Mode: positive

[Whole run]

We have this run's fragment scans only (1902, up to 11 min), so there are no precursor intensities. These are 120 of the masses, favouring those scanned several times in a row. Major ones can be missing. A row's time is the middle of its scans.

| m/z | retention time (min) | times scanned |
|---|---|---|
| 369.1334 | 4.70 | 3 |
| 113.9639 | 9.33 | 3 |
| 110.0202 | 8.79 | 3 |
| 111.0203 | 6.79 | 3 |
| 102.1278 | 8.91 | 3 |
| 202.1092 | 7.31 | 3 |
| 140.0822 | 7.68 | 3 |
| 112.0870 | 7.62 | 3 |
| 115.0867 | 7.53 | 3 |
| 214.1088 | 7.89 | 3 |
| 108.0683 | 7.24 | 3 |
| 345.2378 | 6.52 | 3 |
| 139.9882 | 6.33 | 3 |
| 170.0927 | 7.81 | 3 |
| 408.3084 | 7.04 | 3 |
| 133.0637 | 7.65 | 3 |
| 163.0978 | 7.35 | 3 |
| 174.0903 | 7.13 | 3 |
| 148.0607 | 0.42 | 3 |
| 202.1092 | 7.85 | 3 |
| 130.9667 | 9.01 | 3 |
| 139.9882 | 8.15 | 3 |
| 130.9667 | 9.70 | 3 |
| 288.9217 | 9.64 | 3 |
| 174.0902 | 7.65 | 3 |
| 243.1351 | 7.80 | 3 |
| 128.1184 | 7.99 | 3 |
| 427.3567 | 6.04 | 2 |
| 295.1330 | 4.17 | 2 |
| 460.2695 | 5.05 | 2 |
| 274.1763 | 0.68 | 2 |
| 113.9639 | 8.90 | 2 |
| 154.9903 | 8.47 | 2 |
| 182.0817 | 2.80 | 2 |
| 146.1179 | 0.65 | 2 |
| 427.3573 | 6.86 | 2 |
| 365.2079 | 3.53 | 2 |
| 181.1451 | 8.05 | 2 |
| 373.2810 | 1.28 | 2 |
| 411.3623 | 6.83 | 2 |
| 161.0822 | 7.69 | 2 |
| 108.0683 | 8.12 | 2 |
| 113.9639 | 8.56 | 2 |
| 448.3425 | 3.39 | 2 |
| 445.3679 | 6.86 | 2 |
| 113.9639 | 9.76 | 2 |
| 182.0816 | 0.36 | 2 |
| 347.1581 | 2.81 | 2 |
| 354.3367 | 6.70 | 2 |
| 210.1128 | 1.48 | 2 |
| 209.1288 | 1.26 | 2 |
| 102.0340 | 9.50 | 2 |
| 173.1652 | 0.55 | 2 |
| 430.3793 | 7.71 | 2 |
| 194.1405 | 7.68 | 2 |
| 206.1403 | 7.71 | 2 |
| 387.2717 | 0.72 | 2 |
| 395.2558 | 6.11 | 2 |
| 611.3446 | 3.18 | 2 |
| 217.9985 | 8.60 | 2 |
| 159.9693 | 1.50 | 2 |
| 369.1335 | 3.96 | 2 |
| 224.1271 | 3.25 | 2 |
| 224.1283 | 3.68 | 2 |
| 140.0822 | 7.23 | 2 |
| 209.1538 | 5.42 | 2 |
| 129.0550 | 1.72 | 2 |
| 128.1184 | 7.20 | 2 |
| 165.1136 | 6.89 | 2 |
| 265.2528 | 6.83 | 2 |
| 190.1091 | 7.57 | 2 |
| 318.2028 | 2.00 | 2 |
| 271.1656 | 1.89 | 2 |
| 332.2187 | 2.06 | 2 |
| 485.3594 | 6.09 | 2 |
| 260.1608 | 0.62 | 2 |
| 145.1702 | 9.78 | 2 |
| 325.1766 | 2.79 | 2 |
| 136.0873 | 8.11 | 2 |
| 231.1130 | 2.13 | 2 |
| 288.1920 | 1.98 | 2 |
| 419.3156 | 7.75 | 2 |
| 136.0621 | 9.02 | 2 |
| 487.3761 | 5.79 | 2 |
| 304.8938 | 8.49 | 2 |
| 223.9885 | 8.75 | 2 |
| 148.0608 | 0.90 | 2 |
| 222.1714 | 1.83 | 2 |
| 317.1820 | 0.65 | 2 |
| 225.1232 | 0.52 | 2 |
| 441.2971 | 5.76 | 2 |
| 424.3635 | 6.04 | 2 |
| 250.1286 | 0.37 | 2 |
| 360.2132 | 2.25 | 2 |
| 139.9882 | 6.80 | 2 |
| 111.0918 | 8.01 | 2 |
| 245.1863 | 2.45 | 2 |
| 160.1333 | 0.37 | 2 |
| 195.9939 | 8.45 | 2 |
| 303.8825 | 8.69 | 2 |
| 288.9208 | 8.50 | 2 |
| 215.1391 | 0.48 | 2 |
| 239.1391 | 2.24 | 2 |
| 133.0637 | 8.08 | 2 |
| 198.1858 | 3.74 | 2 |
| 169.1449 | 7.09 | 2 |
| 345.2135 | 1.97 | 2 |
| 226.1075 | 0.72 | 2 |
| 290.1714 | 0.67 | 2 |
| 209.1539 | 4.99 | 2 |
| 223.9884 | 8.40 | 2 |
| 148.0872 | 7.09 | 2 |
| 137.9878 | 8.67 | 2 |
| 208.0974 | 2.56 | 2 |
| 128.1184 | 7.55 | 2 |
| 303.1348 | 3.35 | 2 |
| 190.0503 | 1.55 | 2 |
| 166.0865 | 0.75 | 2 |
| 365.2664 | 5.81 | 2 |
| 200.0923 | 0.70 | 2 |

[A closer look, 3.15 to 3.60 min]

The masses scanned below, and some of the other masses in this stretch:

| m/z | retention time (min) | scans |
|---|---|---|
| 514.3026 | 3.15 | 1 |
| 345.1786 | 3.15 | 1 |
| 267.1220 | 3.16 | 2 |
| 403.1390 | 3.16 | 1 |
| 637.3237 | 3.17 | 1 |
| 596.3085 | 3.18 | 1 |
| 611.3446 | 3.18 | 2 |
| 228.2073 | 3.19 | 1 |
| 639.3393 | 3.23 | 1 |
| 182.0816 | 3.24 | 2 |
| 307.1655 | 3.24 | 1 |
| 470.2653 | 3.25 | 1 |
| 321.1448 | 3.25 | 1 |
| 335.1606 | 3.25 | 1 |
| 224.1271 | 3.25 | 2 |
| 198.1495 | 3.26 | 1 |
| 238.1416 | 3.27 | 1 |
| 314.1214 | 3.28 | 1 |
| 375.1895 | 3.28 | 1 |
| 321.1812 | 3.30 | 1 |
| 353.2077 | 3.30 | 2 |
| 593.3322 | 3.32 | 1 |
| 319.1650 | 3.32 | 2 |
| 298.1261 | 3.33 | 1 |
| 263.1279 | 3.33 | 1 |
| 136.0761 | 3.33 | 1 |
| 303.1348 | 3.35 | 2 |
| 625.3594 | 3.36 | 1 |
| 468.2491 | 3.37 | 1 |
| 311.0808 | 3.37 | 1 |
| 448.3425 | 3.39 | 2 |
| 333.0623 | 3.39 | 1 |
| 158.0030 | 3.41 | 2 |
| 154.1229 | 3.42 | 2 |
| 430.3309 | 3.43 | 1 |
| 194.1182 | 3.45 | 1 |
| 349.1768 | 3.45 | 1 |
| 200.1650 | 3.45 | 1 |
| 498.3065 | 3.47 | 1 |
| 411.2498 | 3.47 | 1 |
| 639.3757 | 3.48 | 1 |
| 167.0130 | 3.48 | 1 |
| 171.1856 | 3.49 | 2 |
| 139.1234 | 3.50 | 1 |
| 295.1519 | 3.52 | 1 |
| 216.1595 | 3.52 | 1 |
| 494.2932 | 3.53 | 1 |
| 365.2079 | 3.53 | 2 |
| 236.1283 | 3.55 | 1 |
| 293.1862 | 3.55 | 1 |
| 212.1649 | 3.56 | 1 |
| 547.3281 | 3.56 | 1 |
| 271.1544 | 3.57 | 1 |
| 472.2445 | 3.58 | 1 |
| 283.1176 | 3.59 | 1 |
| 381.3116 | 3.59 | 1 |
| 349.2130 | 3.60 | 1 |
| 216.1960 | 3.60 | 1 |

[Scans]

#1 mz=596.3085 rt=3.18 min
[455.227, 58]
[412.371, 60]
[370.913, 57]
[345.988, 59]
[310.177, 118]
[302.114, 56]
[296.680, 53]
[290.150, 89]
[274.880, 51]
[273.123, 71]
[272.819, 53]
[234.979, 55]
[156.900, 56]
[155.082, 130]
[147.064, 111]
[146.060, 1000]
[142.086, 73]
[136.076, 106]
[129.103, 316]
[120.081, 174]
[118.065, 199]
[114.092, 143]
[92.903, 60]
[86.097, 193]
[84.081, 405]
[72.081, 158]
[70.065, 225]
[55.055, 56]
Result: Formula candidates: C31H42N5O7+ 0.09. Fragments with one fitting formula: 155.082 C7H11N2O2+, 142.086 C7H12NO2+, 136.076 C8H10NO+, 129.103 C6H13N2O+, 120.081 C8H10N+, 118.065 C8H8N+, 114.092 C6H12NO+, 86.097 C5H12N+, 84.081 C5H10N+, 72.081 C4H10N+, 70.065 C4H8N+, 55.055 C4H7+.

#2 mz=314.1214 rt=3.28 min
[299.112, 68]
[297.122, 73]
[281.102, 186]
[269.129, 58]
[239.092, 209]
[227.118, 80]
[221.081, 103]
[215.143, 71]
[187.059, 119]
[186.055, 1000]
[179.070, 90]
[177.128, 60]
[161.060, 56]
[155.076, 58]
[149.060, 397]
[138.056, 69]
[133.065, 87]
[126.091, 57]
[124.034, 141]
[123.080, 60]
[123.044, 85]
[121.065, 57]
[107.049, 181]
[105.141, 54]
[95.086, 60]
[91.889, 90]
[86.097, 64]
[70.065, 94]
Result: Formula candidates: C18H20NO2S+ 0.26; C12H21NNaO7+ 0.12. Fragments with one fitting formula: 138.056 C7H8NO2+, 126.091 C7H12NO+, 123.080 C8H11O+, 123.044 C7H7O2+, 121.065 C8H9O+, 107.049 C7H7O+, 95.086 C7H11+, 86.097 C5H12N+, 70.065 C4H8N+.

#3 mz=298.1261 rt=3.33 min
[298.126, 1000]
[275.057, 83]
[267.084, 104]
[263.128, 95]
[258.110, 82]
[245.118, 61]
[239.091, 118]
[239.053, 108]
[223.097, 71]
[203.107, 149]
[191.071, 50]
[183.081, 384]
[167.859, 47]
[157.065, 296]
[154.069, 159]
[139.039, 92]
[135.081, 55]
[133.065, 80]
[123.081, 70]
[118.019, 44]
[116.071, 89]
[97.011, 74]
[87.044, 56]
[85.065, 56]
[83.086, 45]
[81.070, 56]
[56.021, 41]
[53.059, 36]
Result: Tentatively Duloxetine, CNCCC(Oc1cccc2ccccc12)c1cccs1 (C18H19NOS, [M+H]+).
Assigned peaks:
  81.070 = C6H9+
  83.086 = C6H11+
  85.065 = C5H9O+
  97.011 = C5H5S+
  123.081 = C8H11O+
  133.065 = C9H9O+
  135.081 = C9H11O+
  154.069 = C8H12NS+
  157.065 = C11H9O+
  183.081 = C13H11O+
  239.053 = C15H11OS+
  267.084 = C17H15OS+
  298.126 = precursor
Structure candidates for C18H19NOS [M+H]+, most likely first:
  Duloxetine, CNCCC(Oc1cccc2ccccc12)c1cccs1, p=0.56
  1-[3-(methylamino)-1-thiophen-2-ylpropyl]naphthalen-2-ol, CNCCC(c1cccs1)c1c(O)ccc2ccccc12, p=0.06
  4-[3-(methylamino)-1-thiophen-2-ylpropyl]naphthalen-1-ol, CNCCC(c1cccs1)c1ccc(O)c2ccccc12, p=0.06
  2-[3-(methylamino)-1-thiophen-2-ylpropyl]naphthalen-1-ol, CNCCC(c1cccs1)c1ccc2ccccc2c1O, p=0.06
  other, p=0.26

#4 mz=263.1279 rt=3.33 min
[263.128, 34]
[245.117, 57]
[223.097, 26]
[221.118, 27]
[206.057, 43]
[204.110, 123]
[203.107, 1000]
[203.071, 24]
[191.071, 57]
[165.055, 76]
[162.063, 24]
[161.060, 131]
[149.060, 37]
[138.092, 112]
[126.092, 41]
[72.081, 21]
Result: Ion formula C15H19O4+; adduct and structure open.
Assigned peaks:
  161.060 = C10H9O2+
  165.055 = C9H9O3+
  191.071 = C11H11O3+
  203.107 = C13H15O2+
  245.117 = C15H17O3+
  263.128 = precursor

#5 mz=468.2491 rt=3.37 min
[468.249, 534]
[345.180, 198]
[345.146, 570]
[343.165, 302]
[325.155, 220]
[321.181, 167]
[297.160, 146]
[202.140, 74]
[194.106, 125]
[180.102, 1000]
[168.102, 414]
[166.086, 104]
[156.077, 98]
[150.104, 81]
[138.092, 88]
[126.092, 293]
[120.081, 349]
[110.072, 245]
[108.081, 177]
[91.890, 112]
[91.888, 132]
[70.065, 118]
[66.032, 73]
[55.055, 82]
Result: Ion formula probably C26H34N3O5+. This scan alone may not settle the call.
Assigned peaks:
  55.055 = C4H7+
  70.065 = C4H8N+
  108.081 = C7H10N+
  110.072 = C5H8N3+
  120.081 = C8H10N+
  126.092 = C7H12NO+
  138.092 = C8H12NO+
  150.104 = C8H12N3+
  156.077 = C6H10N3O2+
  166.086 = C9H12NO2+
  168.102 = C9H14NO2+
  180.102 = C10H14NO2+
  194.106 = C10H14N2O2+•
  297.160 = C18H21N2O2+
  321.181 = C17H25N2O4+
  325.155 = C19H21N2O3+
  343.165 = C19H23N2O4+
  345.146 = C18H21N2O5+
  345.180 = C19H25N2O4+
  468.249 = precursor

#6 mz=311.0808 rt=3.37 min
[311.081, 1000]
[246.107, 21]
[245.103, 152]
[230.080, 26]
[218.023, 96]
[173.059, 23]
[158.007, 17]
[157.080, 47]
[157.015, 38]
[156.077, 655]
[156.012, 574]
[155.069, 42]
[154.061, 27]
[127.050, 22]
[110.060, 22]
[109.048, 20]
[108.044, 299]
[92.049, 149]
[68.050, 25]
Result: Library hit: Sulfadimethoxine; C12H14N4O4S; [M+H]+; c1(N)ccc(S(=O)(=O)Nc2cc(OC)nc(OC)n2)cc1. The isomer Sulfadoxine (COc1ncnc(NS(=O)(=O)c2ccc(N)cc2)c1OC) fits about as well.
Assigned peaks:
  92.049 = C6H6N+
  108.044 = C6H6NO+
  110.060 = C6H8NO+
  127.050 = C5H7N2O2+
  154.061 = C6H8N3O2+
  156.012 = C6H6NO2S+
  156.077 = C6H10N3O2+
  218.023 = C6H8N3O4S+
  245.103 = C12H13N4O2+
  311.081 = precursor

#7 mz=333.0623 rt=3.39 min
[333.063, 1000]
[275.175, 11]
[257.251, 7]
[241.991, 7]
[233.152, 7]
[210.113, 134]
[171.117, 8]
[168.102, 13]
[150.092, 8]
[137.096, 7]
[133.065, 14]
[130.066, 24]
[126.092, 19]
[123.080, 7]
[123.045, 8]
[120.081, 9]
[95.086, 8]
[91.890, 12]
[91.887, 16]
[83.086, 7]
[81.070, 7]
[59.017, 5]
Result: Elutes with scan 6, and the two masses fit one molecule, C12H14N4O4S, as [M+H]+ there and [M+Na]+ here. So this ion is probably C12H14N4NaO4S+.

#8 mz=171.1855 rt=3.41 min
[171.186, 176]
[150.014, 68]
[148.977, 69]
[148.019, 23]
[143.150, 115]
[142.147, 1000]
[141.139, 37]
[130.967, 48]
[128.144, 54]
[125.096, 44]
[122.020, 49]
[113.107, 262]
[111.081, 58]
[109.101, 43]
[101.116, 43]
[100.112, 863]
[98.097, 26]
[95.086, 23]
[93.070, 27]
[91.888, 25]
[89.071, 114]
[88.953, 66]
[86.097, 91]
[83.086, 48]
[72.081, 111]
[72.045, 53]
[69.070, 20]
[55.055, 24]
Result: C10H23N2+; most likely C10H22N2 as [M+H]+. No structure assigned.
Assigned peaks:
  72.081 = C4H10N+
  83.086 = C6H11+
  86.097 = C5H12N+
  100.112 = C6H14N+
  113.107 = C6H13N2+
  128.144 = C8H18N+
  171.186 = precursor
Structure candidates for C10H22N2 [M+H]+, most likely first:
  N,N,N',N'-tetraethylethene-1,2-diamine, CCN(C=CN(CC)CC)CC, p=0.15
  other, p=0.85

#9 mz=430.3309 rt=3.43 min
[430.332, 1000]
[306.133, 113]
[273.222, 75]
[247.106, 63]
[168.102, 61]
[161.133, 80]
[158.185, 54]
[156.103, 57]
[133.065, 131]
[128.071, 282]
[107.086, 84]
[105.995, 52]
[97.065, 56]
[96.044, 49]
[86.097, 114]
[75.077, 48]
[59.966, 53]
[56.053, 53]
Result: C27H44NO3+; most likely C27H43NO3 as [M+H]+. No structure assigned. This scan alone may not settle the call.
Assigned peaks:
  86.097 = C5H12N+
  96.044 = C5H6NO+
  97.065 = C6H9O+
  107.086 = C8H11+
  128.071 = C6H10NO2+
  133.065 = C9H9O+
  156.103 = C8H14NO2+
  161.133 = C12H17+
  168.102 = C9H14NO2+
  273.222 = C19H29O+
  430.332 = precursor

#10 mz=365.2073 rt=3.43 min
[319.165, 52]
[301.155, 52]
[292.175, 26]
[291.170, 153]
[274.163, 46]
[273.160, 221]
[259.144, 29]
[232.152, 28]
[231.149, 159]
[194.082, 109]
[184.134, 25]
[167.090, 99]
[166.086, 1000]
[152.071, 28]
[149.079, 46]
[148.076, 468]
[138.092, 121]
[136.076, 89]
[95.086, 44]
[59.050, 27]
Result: Ion formula probably C19H29N2O5+.
Assigned peaks:
  95.086 = C7H11+
  136.076 = C8H10NO+
  138.092 = C8H12NO+
  148.076 = C9H10NO+
  166.086 = C9H12NO2+
  194.082 = C10H12NO3+
  231.149 = C14H19N2O+
  273.160 = C16H21N2O2+
  291.170 = C16H23N2O3+
  301.155 = C17H21N2O3+
  319.165 = C17H23N2O4+

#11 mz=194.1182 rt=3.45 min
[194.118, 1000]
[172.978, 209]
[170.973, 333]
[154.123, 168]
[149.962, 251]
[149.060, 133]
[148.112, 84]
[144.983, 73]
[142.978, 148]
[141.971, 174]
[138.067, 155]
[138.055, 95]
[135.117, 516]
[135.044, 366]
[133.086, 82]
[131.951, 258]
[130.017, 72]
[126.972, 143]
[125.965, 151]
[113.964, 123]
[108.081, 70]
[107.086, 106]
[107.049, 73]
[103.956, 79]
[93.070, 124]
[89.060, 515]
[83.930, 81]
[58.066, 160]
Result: Ion formula C11H16NO2+; adduct and structure open. This scan alone may not settle the call.
Assigned peaks:
  58.066 = C3H8N+
  93.070 = C7H9+
  107.049 = C7H7O+
  107.086 = C8H11+
  108.081 = C7H10N+
  135.044 = C8H7O2+
  135.117 = C10H15+
  138.055 = C7H8NO2+
  138.067 = C8H10O2+•
  148.112 = C10H14N+
  149.060 = C9H9O2+
  194.118 = precursor

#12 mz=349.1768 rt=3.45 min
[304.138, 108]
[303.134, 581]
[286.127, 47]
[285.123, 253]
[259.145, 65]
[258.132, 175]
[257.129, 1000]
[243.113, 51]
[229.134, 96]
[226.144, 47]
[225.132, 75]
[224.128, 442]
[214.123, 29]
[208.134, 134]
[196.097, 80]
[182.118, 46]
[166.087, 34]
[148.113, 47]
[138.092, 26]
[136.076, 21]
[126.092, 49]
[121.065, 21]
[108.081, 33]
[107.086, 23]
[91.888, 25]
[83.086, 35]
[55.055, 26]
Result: Ion formula probably C18H25N2O5+.
Assigned peaks:
  126.092 = C7H12NO+
  148.113 = C10H14N+
  182.118 = C10H16NO2+
  196.097 = C10H14NO3+
  208.134 = C12H18NO2+
  224.128 = C12H18NO3+
  226.144 = C12H20NO3+
  229.134 = C14H17N2O+
  243.113 = C14H15N2O2+
  257.129 = C15H17N2O2+
  259.145 = C15H19N2O2+
  285.123 = C16H17N2O3+
  303.134 = C16H19N2O4+

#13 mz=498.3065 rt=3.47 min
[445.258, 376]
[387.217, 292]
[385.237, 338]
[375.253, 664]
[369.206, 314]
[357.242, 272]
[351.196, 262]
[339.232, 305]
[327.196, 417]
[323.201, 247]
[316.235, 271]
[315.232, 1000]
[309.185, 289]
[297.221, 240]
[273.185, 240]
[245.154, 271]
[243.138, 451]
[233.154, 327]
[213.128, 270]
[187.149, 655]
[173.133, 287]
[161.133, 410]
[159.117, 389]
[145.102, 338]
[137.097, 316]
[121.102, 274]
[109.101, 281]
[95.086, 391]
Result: C26H44NO8+; most likely C26H40O8 as [M+NH4]+. No structure assigned.
Assigned peaks:
  95.086 = C7H11+
  109.101 = C8H13+
  121.102 = C9H13+
  137.097 = C9H13O+
  145.102 = C11H13+
  159.117 = C12H15+
  161.133 = C12H17+
  173.133 = C13H17+
  187.149 = C14H19+
  213.128 = C15H17O+
  233.154 = C15H21O2+
  243.138 = C16H19O2+
  245.154 = C16H21O2+
  273.185 = C18H25O2+
  315.232 = C21H31O2+
  339.232 = C23H31O2+
  351.196 = C23H27O3+
  357.242 = C23H33O3+
  369.206 = C23H29O4+
  375.253 = C23H35O4+
  385.237 = C24H33O4+
  387.217 = C23H31O5+
  445.258 = C26H37O6+

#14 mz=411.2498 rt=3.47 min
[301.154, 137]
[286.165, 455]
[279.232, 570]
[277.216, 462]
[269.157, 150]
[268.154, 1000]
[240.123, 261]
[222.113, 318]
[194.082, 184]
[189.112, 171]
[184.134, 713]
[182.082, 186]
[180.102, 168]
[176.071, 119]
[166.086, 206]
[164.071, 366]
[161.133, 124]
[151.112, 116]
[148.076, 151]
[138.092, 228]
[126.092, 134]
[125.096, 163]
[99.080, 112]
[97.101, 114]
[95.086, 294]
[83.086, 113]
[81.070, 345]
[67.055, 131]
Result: Ion formula probably C21H35N2O6+.
Assigned peaks:
  67.055 = C5H7+
  81.070 = C6H9+
  83.086 = C6H11+
  95.086 = C7H11+
  97.101 = C7H13+
  99.080 = C6H11O+
  125.096 = C8H13O+
  126.092 = C7H12NO+
  138.092 = C8H12NO+
  148.076 = C9H10NO+
  151.112 = C10H15O+
  161.133 = C12H17+
  164.071 = C9H10NO2+
  166.086 = C9H12NO2+
  176.071 = C10H10NO2+
  180.102 = C10H14NO2+
  182.082 = C9H12NO3+
  184.134 = C10H18NO2+
  189.112 = C9H17O4+
  194.082 = C10H12NO3+
  222.113 = C12H16NO3+
  240.123 = C12H18NO4+
  268.154 = C14H22NO4+
  277.216 = C18H29O2+
  279.232 = C18H31O2+
  286.165 = C14H24NO5+

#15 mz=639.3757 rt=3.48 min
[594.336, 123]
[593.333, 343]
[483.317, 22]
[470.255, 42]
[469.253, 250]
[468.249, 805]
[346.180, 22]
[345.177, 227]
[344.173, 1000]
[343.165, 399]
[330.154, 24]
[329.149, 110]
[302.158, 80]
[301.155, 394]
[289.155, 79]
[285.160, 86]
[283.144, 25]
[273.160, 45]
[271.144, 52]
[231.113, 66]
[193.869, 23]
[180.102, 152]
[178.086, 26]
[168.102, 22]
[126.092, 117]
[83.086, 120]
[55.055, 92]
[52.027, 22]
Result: Ion formula probably C35H51N4O7+. Class: Tetrapyrroles and derivatives.
Assigned peaks:
  55.055 = C4H7+
  83.086 = C6H11+
  126.092 = C7H12NO+
  180.102 = C10H14NO2+
  231.113 = C13H15N2O2+
  271.144 = C16H19N2O2+
  273.160 = C16H21N2O2+
  285.160 = C17H21N2O2+
  289.155 = C16H21N2O3+
  301.155 = C17H21N2O3+
  329.149 = C18H21N2O4+
  343.165 = C19H23N2O4+
  344.173 = C19H24N2O4+•
  468.249 = C26H34N3O5+
  593.333 = C33H45N4O6+

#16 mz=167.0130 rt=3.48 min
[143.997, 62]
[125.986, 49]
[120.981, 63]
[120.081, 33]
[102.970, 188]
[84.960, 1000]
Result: Likely inorganic or metal-containing ion.

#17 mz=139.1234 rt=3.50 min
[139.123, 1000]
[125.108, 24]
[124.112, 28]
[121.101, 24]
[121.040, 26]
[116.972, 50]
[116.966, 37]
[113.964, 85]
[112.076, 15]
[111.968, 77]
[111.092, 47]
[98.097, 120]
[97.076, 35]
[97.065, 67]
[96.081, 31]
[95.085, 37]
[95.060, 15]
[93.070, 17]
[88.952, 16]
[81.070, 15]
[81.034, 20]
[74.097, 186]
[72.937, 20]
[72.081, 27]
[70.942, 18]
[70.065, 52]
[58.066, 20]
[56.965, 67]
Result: Ion formula probably C8H15N2+. The call may need more than this one scan.
Assigned peaks:
  58.066 = C3H8N+
  70.065 = C4H8N+
  72.081 = C4H10N+
  74.097 = C4H12N+
  81.070 = C6H9+
  93.070 = C7H9+
  95.060 = C5H7N2+
  95.085 = C7H11+
  96.081 = C6H10N+
  97.076 = C5H9N2+
  98.097 = C6H12N+
  111.092 = C6H11N2+
  125.108 = C7H13N2+
  139.123 = precursor

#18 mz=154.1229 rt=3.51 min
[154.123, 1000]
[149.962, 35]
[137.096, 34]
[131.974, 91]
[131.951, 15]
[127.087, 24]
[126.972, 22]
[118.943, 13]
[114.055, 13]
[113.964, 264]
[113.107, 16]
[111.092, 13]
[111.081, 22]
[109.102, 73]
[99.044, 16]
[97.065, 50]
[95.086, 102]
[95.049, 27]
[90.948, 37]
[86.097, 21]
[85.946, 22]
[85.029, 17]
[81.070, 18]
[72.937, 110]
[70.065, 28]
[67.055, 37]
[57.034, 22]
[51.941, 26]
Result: Likely inorganic or metal-containing ion.

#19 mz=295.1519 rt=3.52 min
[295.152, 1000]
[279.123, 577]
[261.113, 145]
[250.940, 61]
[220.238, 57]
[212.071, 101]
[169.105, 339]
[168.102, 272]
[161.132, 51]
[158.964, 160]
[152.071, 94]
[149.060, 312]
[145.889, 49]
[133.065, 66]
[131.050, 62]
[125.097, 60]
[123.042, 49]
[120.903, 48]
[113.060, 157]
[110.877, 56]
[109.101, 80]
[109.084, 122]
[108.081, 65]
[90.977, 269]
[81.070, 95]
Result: Ion formula probably C14H24NaO5+. Another ion of the same compound would help confirm this.

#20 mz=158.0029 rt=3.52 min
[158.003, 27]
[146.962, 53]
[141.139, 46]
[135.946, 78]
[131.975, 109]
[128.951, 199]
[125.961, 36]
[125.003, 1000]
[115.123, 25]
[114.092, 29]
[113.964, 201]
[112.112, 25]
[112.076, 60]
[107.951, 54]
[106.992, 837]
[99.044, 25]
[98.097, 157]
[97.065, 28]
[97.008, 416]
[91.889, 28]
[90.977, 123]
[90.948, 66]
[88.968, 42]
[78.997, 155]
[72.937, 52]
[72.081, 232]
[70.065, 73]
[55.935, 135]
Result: No annotation.

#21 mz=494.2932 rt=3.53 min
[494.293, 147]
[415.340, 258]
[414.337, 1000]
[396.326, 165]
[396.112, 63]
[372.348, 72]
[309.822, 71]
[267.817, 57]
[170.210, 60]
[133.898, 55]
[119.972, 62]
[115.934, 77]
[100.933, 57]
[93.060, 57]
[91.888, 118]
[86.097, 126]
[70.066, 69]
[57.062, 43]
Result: Ion formula probably C27H44NO5S+. This scan alone may not settle the call.
Assigned peaks:
  70.066 = C4H8N+
  86.097 = C5H12N+
  396.326 = C27H42NO+
  414.337 = C27H44NO2+
  494.293 = precursor

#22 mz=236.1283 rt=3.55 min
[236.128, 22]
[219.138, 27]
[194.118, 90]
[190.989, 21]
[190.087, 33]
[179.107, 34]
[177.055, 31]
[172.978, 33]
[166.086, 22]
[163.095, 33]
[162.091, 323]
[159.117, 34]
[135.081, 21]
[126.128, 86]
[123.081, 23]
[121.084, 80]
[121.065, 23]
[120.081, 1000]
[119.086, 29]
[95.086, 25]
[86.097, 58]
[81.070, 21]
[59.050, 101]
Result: Likely ethyl 2-acetamido-3-phenylpropanoate, CCOC(=O)C(Cc1ccccc1)NC(C)=O (C13H17NO3, [M+H]+).
Assigned peaks:
  59.050 = C3H7O+
  86.097 = C5H12N+
  120.081 = C8H10N+ phenylalanine immonium
  162.091 = C10H12NO+ (piece *C(Cc1ccccc1)NC(C)=O)
  194.118 = C11H16NO2+
  236.128 = precursor
Structure candidates for C13H17NO3 [M+H]+, most likely first:
  ethyl 2-acetamido-3-phenylpropanoate, CCOC(=O)C(Cc1ccccc1)NC(C)=O, p=0.78
  other, p=0.22

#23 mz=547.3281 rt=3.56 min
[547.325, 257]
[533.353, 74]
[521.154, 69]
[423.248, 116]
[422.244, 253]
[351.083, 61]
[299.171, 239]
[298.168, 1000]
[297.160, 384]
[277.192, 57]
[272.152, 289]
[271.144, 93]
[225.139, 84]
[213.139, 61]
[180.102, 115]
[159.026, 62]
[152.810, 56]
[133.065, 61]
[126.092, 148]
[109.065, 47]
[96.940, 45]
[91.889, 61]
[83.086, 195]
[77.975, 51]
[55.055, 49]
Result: C32H43N4O4+; most likely C32H42N4O4 as [M+H]+. No structure assigned. This scan alone may not settle the call.
Assigned peaks:
  55.055 = C4H7+
  83.086 = C6H11+
  109.065 = C7H9O+
  126.092 = C7H12NO+
  133.065 = C9H9O+
  180.102 = C10H14NO2+
  213.139 = C14H17N2+
  225.139 = C15H17N2+
  271.144 = C16H19N2O2+
  272.152 = C16H20N2O2+•
  277.192 = C16H25N2O2+
  297.160 = C18H21N2O2+
  298.168 = C18H22N2O2+•
  422.244 = C25H32N3O3+
  547.325 = precursor

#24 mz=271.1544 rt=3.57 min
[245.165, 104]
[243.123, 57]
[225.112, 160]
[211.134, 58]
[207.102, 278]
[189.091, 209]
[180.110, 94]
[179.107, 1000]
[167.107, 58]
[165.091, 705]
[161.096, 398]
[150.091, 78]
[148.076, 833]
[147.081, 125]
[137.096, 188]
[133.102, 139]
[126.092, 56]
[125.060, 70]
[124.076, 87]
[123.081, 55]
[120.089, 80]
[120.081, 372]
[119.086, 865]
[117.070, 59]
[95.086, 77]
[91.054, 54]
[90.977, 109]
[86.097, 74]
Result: Neutral losses: C2H6O to 225.112. Fragments with one fitting formula: 150.091 C9H12NO+, 137.096 C9H13O+, 133.102 C10H13+, 126.092 C7H12NO+, 125.060 C7H9O2+, 124.076 C7H10NO+, 123.081 C8H11O+, 120.081 C8H10N+, 119.086 C9H11+, 95.086 C7H11+, 91.054 C7H7+, 86.097 C5H12N+.

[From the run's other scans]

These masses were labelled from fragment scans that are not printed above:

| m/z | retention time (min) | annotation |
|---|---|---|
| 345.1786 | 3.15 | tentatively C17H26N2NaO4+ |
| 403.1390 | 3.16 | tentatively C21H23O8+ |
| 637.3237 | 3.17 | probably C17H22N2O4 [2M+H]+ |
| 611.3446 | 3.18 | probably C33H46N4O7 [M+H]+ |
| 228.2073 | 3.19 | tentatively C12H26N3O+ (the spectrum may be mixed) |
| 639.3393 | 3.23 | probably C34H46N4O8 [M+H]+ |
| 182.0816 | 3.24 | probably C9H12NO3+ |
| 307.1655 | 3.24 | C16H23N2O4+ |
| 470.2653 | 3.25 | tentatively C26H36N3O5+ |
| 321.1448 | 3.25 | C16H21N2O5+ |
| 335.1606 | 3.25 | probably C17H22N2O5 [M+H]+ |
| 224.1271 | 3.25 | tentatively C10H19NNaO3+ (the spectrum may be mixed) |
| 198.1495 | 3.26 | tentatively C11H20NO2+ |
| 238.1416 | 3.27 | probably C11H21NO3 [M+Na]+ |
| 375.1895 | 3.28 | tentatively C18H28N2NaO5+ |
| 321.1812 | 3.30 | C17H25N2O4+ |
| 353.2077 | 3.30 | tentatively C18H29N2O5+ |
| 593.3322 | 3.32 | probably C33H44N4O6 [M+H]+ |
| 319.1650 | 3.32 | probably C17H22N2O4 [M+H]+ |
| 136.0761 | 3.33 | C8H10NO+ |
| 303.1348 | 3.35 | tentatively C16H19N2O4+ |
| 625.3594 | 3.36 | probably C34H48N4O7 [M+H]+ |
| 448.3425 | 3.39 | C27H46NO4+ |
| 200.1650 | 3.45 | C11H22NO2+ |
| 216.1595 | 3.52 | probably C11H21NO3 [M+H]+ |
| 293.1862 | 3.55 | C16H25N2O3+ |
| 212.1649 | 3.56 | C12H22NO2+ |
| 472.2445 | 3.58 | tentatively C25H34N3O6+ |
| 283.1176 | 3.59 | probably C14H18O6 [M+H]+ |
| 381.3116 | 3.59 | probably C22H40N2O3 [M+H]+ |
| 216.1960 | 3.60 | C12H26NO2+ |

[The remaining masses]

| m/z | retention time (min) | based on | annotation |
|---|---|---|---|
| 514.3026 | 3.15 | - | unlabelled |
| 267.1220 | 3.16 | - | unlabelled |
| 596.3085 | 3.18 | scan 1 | unlabelled |
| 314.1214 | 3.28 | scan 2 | unlabelled |
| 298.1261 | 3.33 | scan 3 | tentatively Duloxetine, C18H19NOS [M+H]+ |
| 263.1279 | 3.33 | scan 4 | C15H19O4+ |
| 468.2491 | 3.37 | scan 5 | tentatively C26H34N3O5+ |
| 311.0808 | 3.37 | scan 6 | putatively Sulfadimethoxine or an isomer, C12H14N4O4S [M+H]+, often an added standard |
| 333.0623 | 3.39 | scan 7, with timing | probably [M+Na]+ of the molecule that gives 311.0808 (putatively Sulfadimethoxine or an isomer), often an added standard |
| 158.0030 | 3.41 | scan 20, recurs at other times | unlabelled (perhaps background, or a peak's tail) |
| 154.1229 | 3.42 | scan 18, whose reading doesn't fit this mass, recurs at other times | unlabelled (perhaps background, or a peak's tail) |
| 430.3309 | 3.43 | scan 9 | probably C27H43NO3 [M+H]+ |
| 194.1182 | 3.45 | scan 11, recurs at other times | probably C11H16NO2+ (perhaps background, or a peak's tail) |
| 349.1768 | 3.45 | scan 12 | tentatively C18H25N2O5+ |
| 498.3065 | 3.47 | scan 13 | probably C26H40O8 [M+NH4]+ |
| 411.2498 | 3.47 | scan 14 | tentatively C21H35N2O6+ |
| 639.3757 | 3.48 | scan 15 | tentatively C35H51N4O7+ |
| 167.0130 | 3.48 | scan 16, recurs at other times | probably an inorganic or metal-containing ion (perhaps background, or a peak's tail) |
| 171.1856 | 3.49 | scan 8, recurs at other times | probably C10H22N2 [M+H]+ (perhaps background, or a peak's tail) |
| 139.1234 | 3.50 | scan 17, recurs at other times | tentatively C8H15N2+ (perhaps background, or a peak's tail) |
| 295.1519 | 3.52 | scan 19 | tentatively C14H24NaO5+ |
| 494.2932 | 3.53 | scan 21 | tentatively C27H44NO5S+ |
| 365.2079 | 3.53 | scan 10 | tentatively C19H29N2O5+ |
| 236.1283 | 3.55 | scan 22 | likely ethyl 2-acetamido-3-phenylpropanoate, C13H17NO3 [M+H]+ |
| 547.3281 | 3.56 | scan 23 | probably C32H42N4O4 [M+H]+ |
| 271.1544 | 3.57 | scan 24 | unlabelled |
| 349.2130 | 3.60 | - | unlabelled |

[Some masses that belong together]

- At 3.37 min, 2 masses probably come from one molecule, putatively Sulfadimethoxine or an isomer (C12H14N4O4S), often an added standard: 311.0808 [M+H]+ and 333.0623 [M+Na]+.